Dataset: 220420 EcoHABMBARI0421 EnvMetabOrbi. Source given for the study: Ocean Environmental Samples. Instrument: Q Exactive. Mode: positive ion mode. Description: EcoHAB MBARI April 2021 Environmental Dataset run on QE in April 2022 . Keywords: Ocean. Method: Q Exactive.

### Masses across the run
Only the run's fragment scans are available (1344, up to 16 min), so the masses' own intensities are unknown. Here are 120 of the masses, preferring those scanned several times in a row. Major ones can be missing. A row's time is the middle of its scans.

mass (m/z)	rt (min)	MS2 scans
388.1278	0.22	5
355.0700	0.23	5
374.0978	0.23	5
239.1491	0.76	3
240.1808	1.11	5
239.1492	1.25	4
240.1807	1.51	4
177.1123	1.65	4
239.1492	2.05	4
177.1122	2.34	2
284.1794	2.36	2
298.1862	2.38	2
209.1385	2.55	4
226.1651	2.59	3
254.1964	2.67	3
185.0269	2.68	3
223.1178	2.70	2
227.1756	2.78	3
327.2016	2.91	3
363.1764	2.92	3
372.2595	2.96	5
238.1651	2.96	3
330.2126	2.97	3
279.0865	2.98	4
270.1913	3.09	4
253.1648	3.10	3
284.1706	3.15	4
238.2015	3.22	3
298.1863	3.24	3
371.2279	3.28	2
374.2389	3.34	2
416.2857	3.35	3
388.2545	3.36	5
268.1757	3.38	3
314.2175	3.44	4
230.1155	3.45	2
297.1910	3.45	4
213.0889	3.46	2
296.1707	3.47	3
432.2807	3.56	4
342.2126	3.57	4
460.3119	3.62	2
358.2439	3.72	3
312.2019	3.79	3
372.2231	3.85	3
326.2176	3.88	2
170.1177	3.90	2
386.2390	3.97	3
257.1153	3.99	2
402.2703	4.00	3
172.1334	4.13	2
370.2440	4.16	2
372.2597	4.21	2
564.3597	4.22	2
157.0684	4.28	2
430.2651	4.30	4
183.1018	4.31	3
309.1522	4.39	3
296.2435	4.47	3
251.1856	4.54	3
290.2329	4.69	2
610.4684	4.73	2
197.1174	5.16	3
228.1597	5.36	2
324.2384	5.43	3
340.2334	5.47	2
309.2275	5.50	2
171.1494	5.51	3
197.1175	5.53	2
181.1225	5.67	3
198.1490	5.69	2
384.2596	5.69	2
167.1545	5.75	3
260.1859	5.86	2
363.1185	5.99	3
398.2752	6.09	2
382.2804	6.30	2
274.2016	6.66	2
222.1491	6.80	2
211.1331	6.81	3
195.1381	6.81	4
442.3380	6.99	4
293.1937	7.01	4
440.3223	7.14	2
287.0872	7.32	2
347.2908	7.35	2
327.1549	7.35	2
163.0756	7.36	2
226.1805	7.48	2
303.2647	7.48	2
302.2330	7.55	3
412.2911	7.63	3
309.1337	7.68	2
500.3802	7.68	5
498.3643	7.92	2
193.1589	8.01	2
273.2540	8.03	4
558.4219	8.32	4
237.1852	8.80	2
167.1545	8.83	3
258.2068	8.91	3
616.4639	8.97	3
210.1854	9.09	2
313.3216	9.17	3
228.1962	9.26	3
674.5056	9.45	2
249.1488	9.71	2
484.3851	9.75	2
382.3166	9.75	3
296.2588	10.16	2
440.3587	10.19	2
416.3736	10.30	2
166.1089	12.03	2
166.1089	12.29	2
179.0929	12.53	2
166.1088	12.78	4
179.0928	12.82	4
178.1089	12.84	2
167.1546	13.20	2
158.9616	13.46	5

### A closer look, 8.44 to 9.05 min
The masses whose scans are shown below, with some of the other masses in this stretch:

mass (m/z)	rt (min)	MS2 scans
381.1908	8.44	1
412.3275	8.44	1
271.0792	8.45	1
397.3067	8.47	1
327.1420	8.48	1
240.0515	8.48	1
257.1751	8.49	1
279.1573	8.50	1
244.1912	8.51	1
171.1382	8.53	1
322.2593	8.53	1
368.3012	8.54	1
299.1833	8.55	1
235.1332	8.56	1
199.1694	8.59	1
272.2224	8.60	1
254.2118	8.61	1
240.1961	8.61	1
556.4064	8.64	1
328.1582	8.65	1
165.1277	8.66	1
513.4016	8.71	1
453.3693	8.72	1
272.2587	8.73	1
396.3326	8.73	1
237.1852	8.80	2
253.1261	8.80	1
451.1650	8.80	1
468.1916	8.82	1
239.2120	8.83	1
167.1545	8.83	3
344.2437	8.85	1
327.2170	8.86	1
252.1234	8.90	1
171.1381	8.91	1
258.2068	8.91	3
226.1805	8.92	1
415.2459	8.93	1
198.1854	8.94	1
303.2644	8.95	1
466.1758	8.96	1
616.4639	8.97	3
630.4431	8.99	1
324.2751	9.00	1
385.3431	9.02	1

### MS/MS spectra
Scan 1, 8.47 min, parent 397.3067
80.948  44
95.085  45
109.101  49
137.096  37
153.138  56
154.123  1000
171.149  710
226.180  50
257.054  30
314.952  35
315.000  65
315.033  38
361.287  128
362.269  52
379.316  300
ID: Ion C22H41N2O4+, likely [M+H]+ of C22H40N2O4; structure open. (p = 0.82).
Structure candidates for C22H40N2O4 [M+H]+, most likely first: NC(=O)CC1(CNC(=O)CCCCCCCCCCCC(=O)O)CCCCC1 (in silico), p=11%; none of these, p=89%
Annotated peaks: 95.085: C7H11+; 109.101: C8H13+; 153.138: C9H17N2+; 154.123: C9H16NO+; 171.149: C9H19N2O+; 226.180: C13H24NO2+; 362.269: C22H36NO3+ loss of H2O + NH3

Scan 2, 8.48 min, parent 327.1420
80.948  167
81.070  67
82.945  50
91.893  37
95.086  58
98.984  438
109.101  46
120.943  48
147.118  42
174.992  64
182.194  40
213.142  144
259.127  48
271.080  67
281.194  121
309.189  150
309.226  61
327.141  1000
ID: Precursor loses C4H8 to 271.080. By mass alone: 147.118 C11H15+, 109.101 C8H13+, 95.086 C7H11+, 81.070 C6H9+.

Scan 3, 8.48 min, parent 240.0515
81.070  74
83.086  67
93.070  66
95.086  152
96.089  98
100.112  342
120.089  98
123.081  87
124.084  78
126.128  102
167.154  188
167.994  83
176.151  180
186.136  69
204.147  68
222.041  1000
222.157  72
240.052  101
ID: Best ion formula, uncertain: C11H14NOS2+. The call may need more than this one scan. (p = 0.72).
Structure candidates for C11H13NOS2 [M+H]+, most likely first: 3-(1,3-benzothiazol-2-ylsulfanyl)butan-2-ol, CC(O)C(C)Sc1nc2ccccc2s1, p=12%; 1-(1,3-benzothiazol-2-ylsulfanyl)butan-2-ol, CCC(O)CSc1nc2ccccc2s1, p=8%; 1-(1,3-benzothiazol-2-ylsulfanyl)-2-methylpropan-2-ol, CC(C)(O)CSc1nc2ccccc2s1, p=4%; none of these, p=76%
Annotated peaks: 81.070: C6H9+; 83.086: C6H11+; 93.070: C7H9+; 95.086: C7H11+; 123.081: C8H11O+; 167.994: C7H6NS2+ loss of C4H8O; 222.041: C11H12NS2+ loss of H2O; 240.052: precursor

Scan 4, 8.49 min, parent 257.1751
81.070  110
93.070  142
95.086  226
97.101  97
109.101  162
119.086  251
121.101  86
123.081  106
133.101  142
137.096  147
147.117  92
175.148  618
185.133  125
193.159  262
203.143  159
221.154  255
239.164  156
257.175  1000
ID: Tentatively the lipid FA 14:2;O2 (C14H24O4, [M+H]+). (p = 0.66).
Annotated peaks: 81.070: C6H9+; 93.070: C7H9+; 95.086: C7H11+; 97.101: C7H13+; 109.101: C8H13+; 119.086: C9H11+; 121.101: C9H13+; 123.081: C8H11O+; 133.101: C10H13+; 137.096: C9H13O+; 147.117: C11H15+; 175.148: C13H19+; 185.133: C14H17+; 193.159: C13H21O+ loss of CH2O2 + H2O; 203.143: C14H19O+ loss of 3 H2O; 221.154: C14H21O2+ loss of 2 H2O; 239.164: C14H23O3+ loss of H2O; 257.175: precursor

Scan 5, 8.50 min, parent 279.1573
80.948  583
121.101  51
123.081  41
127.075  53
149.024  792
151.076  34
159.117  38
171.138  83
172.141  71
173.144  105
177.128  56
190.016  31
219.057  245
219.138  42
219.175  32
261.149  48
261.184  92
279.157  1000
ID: Elutes with scan 4, and the two masses fit one molecule, C14H24O4, as [M+H]+ there and [M+Na]+ here. The ion is then C14H24NaO4+.

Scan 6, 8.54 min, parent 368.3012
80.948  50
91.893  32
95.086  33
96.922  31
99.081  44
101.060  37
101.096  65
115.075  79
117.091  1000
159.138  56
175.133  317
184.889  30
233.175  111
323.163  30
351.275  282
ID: Ion C18H42NO6+, likely [M+NH4]+ of C18H38O6; structure open. (p = 0.97). Class: Organooxygen compounds.
Structure candidates for C18H38O6 [M+NH4]+, most likely first: CCCOCC(C)OCC(C)OCC(C)OCC(C)OCC(C)O, p=16%; CC(O)COC(C)COC(C)COC(C)COC(C)COC(C)C (in silico), p=13%; CCCOC(C)COC(C)COC(C)COC(C)COC(C)CO, p=11%; CCCOCCCOCCCOCCCOCCCOCCCO, p=10%; none of these, p=50%
Annotated peaks: 99.081: C6H11O+; 101.096: C6H13O+; 115.075: C6H11O2+; 117.091: C6H13O2+; 159.138: C9H19O2+; 175.133: C9H19O3+; 351.275: C18H39O6+ loss of NH3

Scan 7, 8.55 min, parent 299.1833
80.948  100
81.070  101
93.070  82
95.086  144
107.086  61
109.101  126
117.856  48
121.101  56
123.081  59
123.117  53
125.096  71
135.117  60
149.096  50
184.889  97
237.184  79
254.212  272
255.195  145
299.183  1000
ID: Ion C14H28NaO5+, likely [M+Na]+ of C14H28O5; structure open. Another ion of the same compound would help confirm this. (p = 0.92).
Annotated peaks: 81.070: C6H9+; 93.070: C7H9+; 95.086: C7H11+; 107.086: C8H11+; 109.101: C8H13+; 121.101: C9H13+; 123.081: C8H11O+; 123.117: C9H15+; 125.096: C8H13O+; 135.117: C10H15+; 149.096: C10H13O+; 299.183: precursor

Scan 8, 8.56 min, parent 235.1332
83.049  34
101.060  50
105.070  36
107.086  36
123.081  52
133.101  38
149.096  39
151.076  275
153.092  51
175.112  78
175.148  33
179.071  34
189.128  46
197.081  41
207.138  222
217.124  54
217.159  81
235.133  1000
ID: Composition C14H19O3+; not identified further. (p = 0.99).
Annotated peaks: 83.049: C5H7O+; 101.060: C5H9O2+; 105.070: C8H9+; 107.086: C8H11+; 123.081: C8H11O+; 133.101: C10H13+; 149.096: C10H13O+ loss of C4H6O2; 151.076: C9H11O2+ loss of C5H8O; 153.092: C9H13O2+ loss of C5H6O; 175.112: C12H15O+ loss of C2H4O2; 179.071: C10H11O3+ loss of C4H8; 189.128: C13H17O+ loss of CH2O2; 207.138: C13H19O2+ loss of CO; 235.133: precursor

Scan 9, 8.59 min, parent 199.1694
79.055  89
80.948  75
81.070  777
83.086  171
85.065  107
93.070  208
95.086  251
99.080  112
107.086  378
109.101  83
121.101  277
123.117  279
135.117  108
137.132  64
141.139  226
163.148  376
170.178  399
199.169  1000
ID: Composition C12H23O2+; not identified further. (p = 1.00).
Annotated peaks: 79.055: C6H7+; 81.070: C6H9+; 83.086: C6H11+; 85.065: C5H9O+; 93.070: C7H9+; 95.086: C7H11+; 99.080: C6H11O+; 107.086: C8H11+; 109.101: C8H13+ loss of C4H10O2; 121.101: C9H13+; 123.117: C9H15+ loss of C3H8O2; 135.117: C10H15+; 137.132: C10H17+ loss of C2H6O2; 163.148: C12H19+ loss of 2 H2O; 199.169: precursor

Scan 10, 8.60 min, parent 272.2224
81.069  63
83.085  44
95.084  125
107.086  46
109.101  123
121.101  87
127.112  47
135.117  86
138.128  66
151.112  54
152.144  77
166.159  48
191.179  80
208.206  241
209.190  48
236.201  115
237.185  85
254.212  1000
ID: Ion C15H30NO3+, likely [M+H]+ of C15H29NO3; structure open. (p = 0.98).
Structure candidates for C15H29NO3 [M+H]+, most likely first: 15-amino-15-oxopentadecanoic acid, NC(=O)CCCCCCCCCCCCCC(=O)O (in silico), p=16%; none of these, p=84%
Annotated peaks: 81.069: C6H9+; 107.086: C8H11+; 109.101: C8H13+; 121.101: C9H13+; 127.112: C8H15O+; 135.117: C10H15+; 138.128: C9H16N+; 152.144: C10H18N+; 166.159: C11H20N+; 191.179: C14H23+; 208.206: C14H26N+ loss of CH2O2 + H2O; 209.190: C14H25O+ loss of CH5NO2; 236.201: C15H26NO+ loss of 2 H2O; 237.185: C15H25O2+ loss of H2O + NH3; 254.212: C15H28NO2+ loss of H2O

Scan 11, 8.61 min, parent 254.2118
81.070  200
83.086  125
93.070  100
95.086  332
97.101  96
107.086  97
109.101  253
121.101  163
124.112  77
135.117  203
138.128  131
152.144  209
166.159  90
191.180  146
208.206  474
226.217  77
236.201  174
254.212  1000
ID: Appears at about the same time as scan 10, and the two masses fit one molecule, C15H29NO3, as [M+H]+ there and [M+H-H2O]+ here. That would make the ion C15H28NO2+.
Annotated peaks: 81.070: C6H9+; 83.086: C6H11+; 93.070: C7H9+; 95.086: C7H11+; 97.101: C7H13+; 107.086: C8H11+; 109.101: C8H13+; 121.101: C9H13+; 124.112: C8H14N+; 135.117: C10H15+; 138.128: C9H16N+; 152.144: C10H18N+; 166.159: C11H20N+ loss of C4H8O2; 191.180: C14H23+ loss of CH5NO2; 208.206: C14H26N+ loss of CH2O2; 226.217: C14H28NO+ loss of CO; 236.201: C15H26NO+ loss of H2O; 254.212: precursor

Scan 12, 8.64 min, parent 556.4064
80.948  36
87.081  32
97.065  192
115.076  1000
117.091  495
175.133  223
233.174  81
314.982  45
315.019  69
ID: Ion C27H58NO10+, likely [M+NH4]+ of C27H54O10; structure open. (p = 0.96).
Annotated peaks: 97.065: C6H9O+; 115.076: C6H11O2+; 117.091: C6H13O2+; 175.133: C9H19O3+; 233.174: C12H25O4+

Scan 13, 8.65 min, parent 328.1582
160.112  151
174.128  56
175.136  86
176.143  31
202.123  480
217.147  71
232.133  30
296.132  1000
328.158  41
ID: Ranked ion formulas (unconfirmed): C16H26NO4S+, score 0.79. The first would be C16H25NO4S as [M+H]+. If C16H26NO4S+: peaks explained: 296.132 C15H22NO3S+, 202.123 C13H16NO+, 174.128 C12H16N+, 160.112 C11H14N+. Precursor loses CH4O to 296.132.

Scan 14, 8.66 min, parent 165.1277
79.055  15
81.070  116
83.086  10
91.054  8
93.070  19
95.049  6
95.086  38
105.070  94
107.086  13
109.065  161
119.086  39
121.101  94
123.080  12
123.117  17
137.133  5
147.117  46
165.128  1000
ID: Composition C11H17O+; not identified further. (p = 1.00).
Annotated peaks: 79.055: C6H7+ loss of C5H10O; 81.070: C6H9+ loss of C5H8O; 83.086: C6H11+ loss of C5H6O; 91.054: C7H7+ loss of C4H10O; 93.070: C7H9+ loss of C4H8O; 95.086: C7H11+ loss of C4H6O; 105.070: C8H9+ loss of C3H8O; 107.086: C8H11+ loss of C3H6O; 109.065: C7H9O+ loss of C4H8; 119.086: C9H11+ loss of C2H6O; 121.101: C9H13+ loss of C2H4O; 123.080: C8H11O+ loss of C3H6; 123.117: C9H15+ loss of C2H2O; 147.117: C11H15+ loss of H2O; 165.128: precursor

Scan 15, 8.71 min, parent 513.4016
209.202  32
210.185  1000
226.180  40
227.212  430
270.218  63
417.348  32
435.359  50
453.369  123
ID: Best ion formula, uncertain: C27H53N4O5+. (p = 0.69).
Annotated peaks: 210.185: C13H24NO+; 226.180: C13H24NO2+; 227.212: C13H27N2O+; 270.218: C14H28N3O2+; 435.359: C26H47N2O3+ loss of CH6N2O2; 453.369: C26H49N2O4+ loss of CH4N2O

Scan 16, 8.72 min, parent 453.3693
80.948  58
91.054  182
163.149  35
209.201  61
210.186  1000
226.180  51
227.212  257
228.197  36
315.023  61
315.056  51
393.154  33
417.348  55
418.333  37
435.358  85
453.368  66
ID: Best ion formula, uncertain: C26H49N2O4+. (p = 0.85).
Annotated peaks: 91.054: C7H7+; 209.201: C13H25N2+; 210.186: C13H24NO+; 226.180: C13H24NO2+; 227.212: C13H27N2O+; 417.348: C26H45N2O2+ loss of 2 H2O; 435.358: C26H47N2O3+ loss of H2O; 453.368: precursor

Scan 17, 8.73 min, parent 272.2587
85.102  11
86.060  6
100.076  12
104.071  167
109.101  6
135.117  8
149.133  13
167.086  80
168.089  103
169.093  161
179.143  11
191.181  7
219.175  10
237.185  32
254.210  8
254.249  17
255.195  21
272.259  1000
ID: Best ion formula, uncertain: C16H34NO2+.

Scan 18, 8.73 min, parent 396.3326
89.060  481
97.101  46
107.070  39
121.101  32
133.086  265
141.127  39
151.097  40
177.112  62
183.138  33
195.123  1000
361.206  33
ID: Ion C20H46NO6+, likely [M+NH4]+ of C20H42O6; structure open. (p = 0.91).
Structure candidates for C20H42O6 [M+NH4]+, most likely first: OCCCCCCCCCCCCOCCOCCOCCOCCO, p=11%; CCCCCCCCCCCC(O)OCCOCCOCCOCCO (in silico), p=3%; none of these, p=86%
Annotated peaks: 89.060: C4H9O2+; 97.101: C7H13+; 133.086: C6H13O3+; 151.097: C6H15O4+; 177.112: C8H17O4+; 195.123: C8H19O5+

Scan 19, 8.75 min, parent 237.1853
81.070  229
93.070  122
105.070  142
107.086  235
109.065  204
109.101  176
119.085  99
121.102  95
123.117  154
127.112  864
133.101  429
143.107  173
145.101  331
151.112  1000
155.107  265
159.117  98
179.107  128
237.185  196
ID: Composition C15H25O2+; not identified further. (p = 1.00).
Annotated peaks: 81.070: C6H9+; 93.070: C7H9+; 105.070: C8H9+; 107.086: C8H11+; 109.065: C7H9O+; 109.101: C8H13+; 119.085: C9H11+; 121.102: C9H13+; 123.117: C9H15+; 127.112: C8H15O+; 133.101: C10H13+; 143.107: C8H15O2+ loss of C7H10; 151.112: C10H15O+ loss of C5H10O; 155.107: C9H15O2+ loss of C6H10; 159.117: C12H15+; 179.107: C11H15O2+ loss of C4H10; 237.185: precursor

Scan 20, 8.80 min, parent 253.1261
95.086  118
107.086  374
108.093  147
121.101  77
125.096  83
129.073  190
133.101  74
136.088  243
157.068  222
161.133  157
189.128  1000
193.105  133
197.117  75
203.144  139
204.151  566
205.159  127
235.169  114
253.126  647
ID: Best ion formula, uncertain: C14H21O2S+. (p = 0.57).
Annotated peaks: 95.086: C7H11+; 107.086: C8H11+; 121.101: C9H13+; 125.096: C8H13O+; 129.073: C7H13S+; 133.101: C10H13+; 136.088: C9H12O+•; 157.068: C8H13OS+ loss of C6H8O; 161.133: C12H17+ loss of C2H4O2S; 189.128: C13H17O+ loss of CH4OS; 193.105: C12H17S+ loss of C2H4O2; 203.144: C14H19O+ loss of H2OS; 204.151: C14H20O+•; 205.159: C14H21O+ loss of OS; 253.126: precursor

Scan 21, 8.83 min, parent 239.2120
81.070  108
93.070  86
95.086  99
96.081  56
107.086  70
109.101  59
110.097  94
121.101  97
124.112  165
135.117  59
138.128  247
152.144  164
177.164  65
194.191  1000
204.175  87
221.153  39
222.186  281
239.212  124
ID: Composition C14H27N2O+; not identified further. (p = 0.99).
Annotated peaks: 81.070: C6H9+; 93.070: C7H9+; 95.086: C7H11+; 96.081: C6H10N+; 107.086: C8H11+; 109.101: C8H13+; 110.097: C7H12N+; 121.101: C9H13+; 124.112: C8H14N+; 135.117: C10H15+; 138.128: C9H16N+; 152.144: C10H18N+ loss of C4H9NO; 177.164: C13H21+ loss of CH6N2O; 194.191: C13H24N+ loss of CH3NO; 204.175: C14H22N+ loss of H2O + NH3; 222.186: C14H24NO+ loss of NH3; 239.212: precursor

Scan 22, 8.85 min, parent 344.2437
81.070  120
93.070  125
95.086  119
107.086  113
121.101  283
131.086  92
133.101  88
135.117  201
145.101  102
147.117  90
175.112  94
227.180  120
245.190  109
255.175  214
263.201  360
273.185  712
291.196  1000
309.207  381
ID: Ion C18H34NO5+, likely [M+NH4]+ of C18H30O5; structure open. (p = 0.98).
Annotated peaks: 81.070: C6H9+; 93.070: C7H9+; 95.086: C7H11+; 107.086: C8H11+; 121.101: C9H13+; 131.086: C10H11+; 133.101: C10H13+; 135.117: C10H15+; 145.101: C11H13+; 147.117: C11H15+; 175.112: C12H15O+; 227.180: C17H23+; 245.190: C17H25O+; 255.175: C18H23O+; 263.201: C17H27O2+; 273.185: C18H25O2+; 291.196: C18H27O3+ loss of 2 H2O + NH3; 309.207: C18H29O4+ loss of H2O + NH3

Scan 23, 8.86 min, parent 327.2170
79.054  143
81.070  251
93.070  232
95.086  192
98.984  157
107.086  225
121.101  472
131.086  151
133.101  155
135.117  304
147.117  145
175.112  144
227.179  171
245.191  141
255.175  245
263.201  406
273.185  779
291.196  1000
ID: Appears at about the same time as scan 22, and together they fit one molecule, C18H30O5, as [M+NH4]+ there and [M+H]+ here. The ion is then C18H31O5+.
Annotated peaks: 81.070: C6H9+; 93.070: C7H9+; 95.086: C7H11+; 107.086: C8H11+; 121.101: C9H13+; 131.086: C10H11+; 133.101: C10H13+; 135.117: C10H15+; 147.117: C11H15+; 175.112: C12H15O+; 227.179: C17H23+; 245.191: C17H25O+; 255.175: C18H23O+; 263.201: C17H27O2+ loss of CH2O2 + H2O; 273.185: C18H25O2+ loss of 3 H2O; 291.196: C18H27O3+ loss of 2 H2O

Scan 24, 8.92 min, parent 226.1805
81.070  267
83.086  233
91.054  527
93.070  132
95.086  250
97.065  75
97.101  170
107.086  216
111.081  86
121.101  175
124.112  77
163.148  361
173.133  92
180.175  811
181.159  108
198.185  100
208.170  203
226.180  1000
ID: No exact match. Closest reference: Brassylic acid, O=C(O)CCCCCCCCCCCC(=O)O ([M+H-H2O]+ 227.1642), shifted by -0.9840 (+HN -O). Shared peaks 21, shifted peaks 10. Ion formula C13H24NO2+. Likely change: O replaced by NH (such as acid to amide). The formula is firmer than the structure.
Annotated peaks: 81.070: C6H9+; 83.086: C6H11+; 91.054: C7H7+; 93.070: C7H9+; 95.086: C7H11+; 97.065: C6H9O+; 97.101: C7H13+; 107.086: C8H11+; 111.081: C7H11O+; 121.101: C9H13+; 124.112: C8H14N+; 163.148: C12H19+ loss of CH5NO2; 173.133: C13H17+ loss of 2 H2O + NH3; 180.175: C12H22N+ loss of CH2O2; 181.159: C12H21O+ loss of CH3NO; 208.170: C13H22NO+ loss of H2O; 226.180: precursor

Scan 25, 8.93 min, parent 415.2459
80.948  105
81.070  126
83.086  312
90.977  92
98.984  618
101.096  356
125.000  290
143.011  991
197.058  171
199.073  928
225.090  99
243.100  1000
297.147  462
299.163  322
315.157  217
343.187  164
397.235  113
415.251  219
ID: Level 3: C18H39O8P | [M+H]+ | CCCCOCCOP(=O)(OCCOCCCC)OCCOCCC(C)O or isomer.
Annotated peaks: 81.070: C6H9+; 83.086: C6H11+; 98.984: H4O4P+; 101.096: C6H13O+; 125.000: C2H6O4P+; 143.011: C2H8O5P+; 197.058: C6H14O5P+; 199.073: C6H16O5P+; 225.090: C8H18O5P+; 243.100: C8H20O6P+; 297.147: C12H26O6P+; 299.163: C12H28O6P+; 315.157: C12H28O7P+; 343.187: C14H32O7P+ loss of C4H8O; 397.235: C18H38O7P+ loss of H2O; 415.251: precursor

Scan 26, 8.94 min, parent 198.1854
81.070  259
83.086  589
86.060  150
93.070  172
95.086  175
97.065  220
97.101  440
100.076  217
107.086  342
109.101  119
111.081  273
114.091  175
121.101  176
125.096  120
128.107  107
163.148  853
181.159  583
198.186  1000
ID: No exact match. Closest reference: 3-hydroxylauric acid, CCCCCCCCCC(O)CC(=O)O ([M+H-H2O]+ 199.1693), shifted by -0.9840 (+HN -O). 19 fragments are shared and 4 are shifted. That gives C12H24NO+. Most simply O replaced by NH (such as acid to amide), position undetermined.
Annotated peaks: 81.070: C6H9+; 83.086: C6H11+; 86.060: C4H8NO+; 93.070: C7H9+; 95.086: C7H11+; 97.065: C6H9O+; 97.101: C7H13+; 100.076: C5H10NO+ loss of C7H14; 107.086: C8H11+; 109.101: C8H13+ loss of C4H11NO; 111.081: C7H11O+ loss of C5H13N; 114.091: C6H12NO+ loss of C6H12; 121.101: C9H13+; 125.096: C8H13O+ loss of C4H11N; 128.107: C7H14NO+ loss of C5H10; 163.148: C12H19+ loss of H2O + NH3; 181.159: C12H21O+ loss of NH3; 198.186: precursor

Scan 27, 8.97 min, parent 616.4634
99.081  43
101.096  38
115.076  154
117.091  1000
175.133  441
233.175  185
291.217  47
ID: [M+NH4]+ of C30H62O11: PPG (10), CC(O)COC(C)COC(C)COC(C)COC(C)COC(C)COC(C)COC(C)COC(C)COC(C)CO, or an isomer much like it. (p = 0.95). Class: Organooxygen compounds.
Structure candidates for C30H62O11 [M+NH4]+, most likely first: PPG (10), CC(O)COC(C)COC(C)COC(C)COC(C)COC(C)COC(C)COC(C)COC(C)COC(C)CO, p=48%; CC(O)COC(C)COC(C)COC(C)COC(C)COCC(C)OCC(C)OCC(C)OCC(C)OCC(C)O, p=10%; none of these, p=42%
Annotated peaks: 99.081: C6H11O+; 115.076: C6H11O2+; 117.091: C6H13O2+; 175.133: C9H19O3+; 233.175: C12H25O4+; 291.217: C15H31O5+

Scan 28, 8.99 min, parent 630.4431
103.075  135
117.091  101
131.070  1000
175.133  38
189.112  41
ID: Ion C30H64NO12+, likely [M+NH4]+ of C30H60O12; structure open. (p = 0.96).
Structure candidates for C30H60O12 [M+NH4]+, most likely first: CC(O)COC(C)COC(C)COC(C)COC(C)COC(C)COC(C)COC(C)COC(C)COC(C)C(=O)O (in silico), p=9%; CC(O)COC(C)COC(C)COC(C)COC(C)COC(C)COC(C)COC(C)COC(C)COCCC(=O)O, p=6%; none of these, p=85%
Annotated peaks: 103.075: C5H11O2+; 117.091: C6H13O2+; 131.070: C6H11O3+; 189.112: C9H17O4+

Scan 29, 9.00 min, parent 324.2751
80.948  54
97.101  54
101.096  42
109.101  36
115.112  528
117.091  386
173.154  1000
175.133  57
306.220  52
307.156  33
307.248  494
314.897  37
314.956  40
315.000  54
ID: Precursor loses NH3 to 307.248. By mass alone: 117.091 C6H13O2+, 115.112 C7H15O+, 97.101 C7H13+.

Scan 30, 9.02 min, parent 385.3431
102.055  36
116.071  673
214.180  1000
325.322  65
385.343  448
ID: Ion C22H45N2O3+, likely [M+H]+ of C22H44N2O3; structure open. (p = 0.99). Class: Organonitrogen compounds.
Annotated peaks: 116.071: C5H10NO2+; 214.180: C12H24NO2+; 325.322: C20H41N2O+ loss of C2H4O2; 385.343: precursor

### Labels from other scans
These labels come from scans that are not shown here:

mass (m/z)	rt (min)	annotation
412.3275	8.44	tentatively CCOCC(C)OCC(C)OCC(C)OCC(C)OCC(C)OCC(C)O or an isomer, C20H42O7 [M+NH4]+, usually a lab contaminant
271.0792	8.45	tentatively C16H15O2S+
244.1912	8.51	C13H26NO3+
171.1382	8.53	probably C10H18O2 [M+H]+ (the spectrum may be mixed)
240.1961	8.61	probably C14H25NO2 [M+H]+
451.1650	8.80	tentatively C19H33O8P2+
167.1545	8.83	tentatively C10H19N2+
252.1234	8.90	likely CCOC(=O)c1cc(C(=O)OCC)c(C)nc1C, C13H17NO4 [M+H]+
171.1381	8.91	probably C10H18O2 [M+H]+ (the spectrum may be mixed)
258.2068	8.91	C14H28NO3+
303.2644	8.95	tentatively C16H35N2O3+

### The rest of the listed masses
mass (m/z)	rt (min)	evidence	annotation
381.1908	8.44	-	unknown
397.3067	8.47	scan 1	probably C22H40N2O4 [M+H]+
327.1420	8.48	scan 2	unknown
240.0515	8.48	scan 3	tentatively C11H14NOS2+
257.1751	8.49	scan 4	tentatively FA 14:2;O2, C14H24O4 [M+H]+
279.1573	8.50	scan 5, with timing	probably [M+Na]+ of the molecule that gives 257.1751 (tentatively FA 14:2;O2)
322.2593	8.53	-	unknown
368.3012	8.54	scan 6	probably C18H38O6 [M+NH4]+, in a PEG-type series, so probably a contaminant
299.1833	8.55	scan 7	probably C14H28O5 [M+Na]+
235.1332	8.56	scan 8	C14H19O3+
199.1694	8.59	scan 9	C12H23O2+
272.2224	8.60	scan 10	probably C15H29NO3 [M+H]+
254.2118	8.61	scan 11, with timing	probably [M+H-H2O]+ of the molecule that gives 272.2224 (C15H29NO3)
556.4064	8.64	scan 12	probably C27H54O10 [M+NH4]+
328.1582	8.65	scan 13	unknown
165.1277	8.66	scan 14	C11H17O+
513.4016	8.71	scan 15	tentatively C27H53N4O5+
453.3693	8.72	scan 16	tentatively C26H49N2O4+
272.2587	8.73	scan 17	tentatively C16H34NO2+
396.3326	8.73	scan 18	probably C20H42O6 [M+NH4]+
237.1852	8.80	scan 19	C15H25O2+
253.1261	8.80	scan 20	tentatively C14H21O2S+
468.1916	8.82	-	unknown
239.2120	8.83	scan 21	C14H27N2O+
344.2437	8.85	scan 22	probably C18H30O5 [M+NH4]+
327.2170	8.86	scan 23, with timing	probably [M+H]+ of the molecule that gives 344.2437 (C18H30O5)
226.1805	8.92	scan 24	C13H24NO2+
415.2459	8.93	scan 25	tentatively CCCCOCCOP(=O)(OCCOCCCC)OCCOCCC(C)O or an isomer, C18H39O8P [M+H]+, usually a lab contaminant
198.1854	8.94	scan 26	C12H24NO+
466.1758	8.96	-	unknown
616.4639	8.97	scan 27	PPG (10) or an isomer, C30H62O11 [M+NH4]+, usually a lab contaminant
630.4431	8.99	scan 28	probably C30H60O12 [M+NH4]+
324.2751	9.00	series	probably an ethoxylated polymer, one of a series 44.026 Da apart in neutral mass
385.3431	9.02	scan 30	probably C22H44N2O3 [M+H]+

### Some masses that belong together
- At 8.49 min, 2 masses probably come from one molecule, tentatively FA 14:2;O2 (C14H24O4): 257.1751 [M+H]+ and 279.1573 [M+Na]+.
- At 8.60 min, 2 masses probably come from one molecule, C15H29NO3: 272.2224 [M+H]+ and 254.2118 [M+H-H2O]+.
- At 8.85 min, 2 masses probably come from one molecule, C18H30O5: 344.2437 [M+NH4]+ and 327.2170 [M+H]+.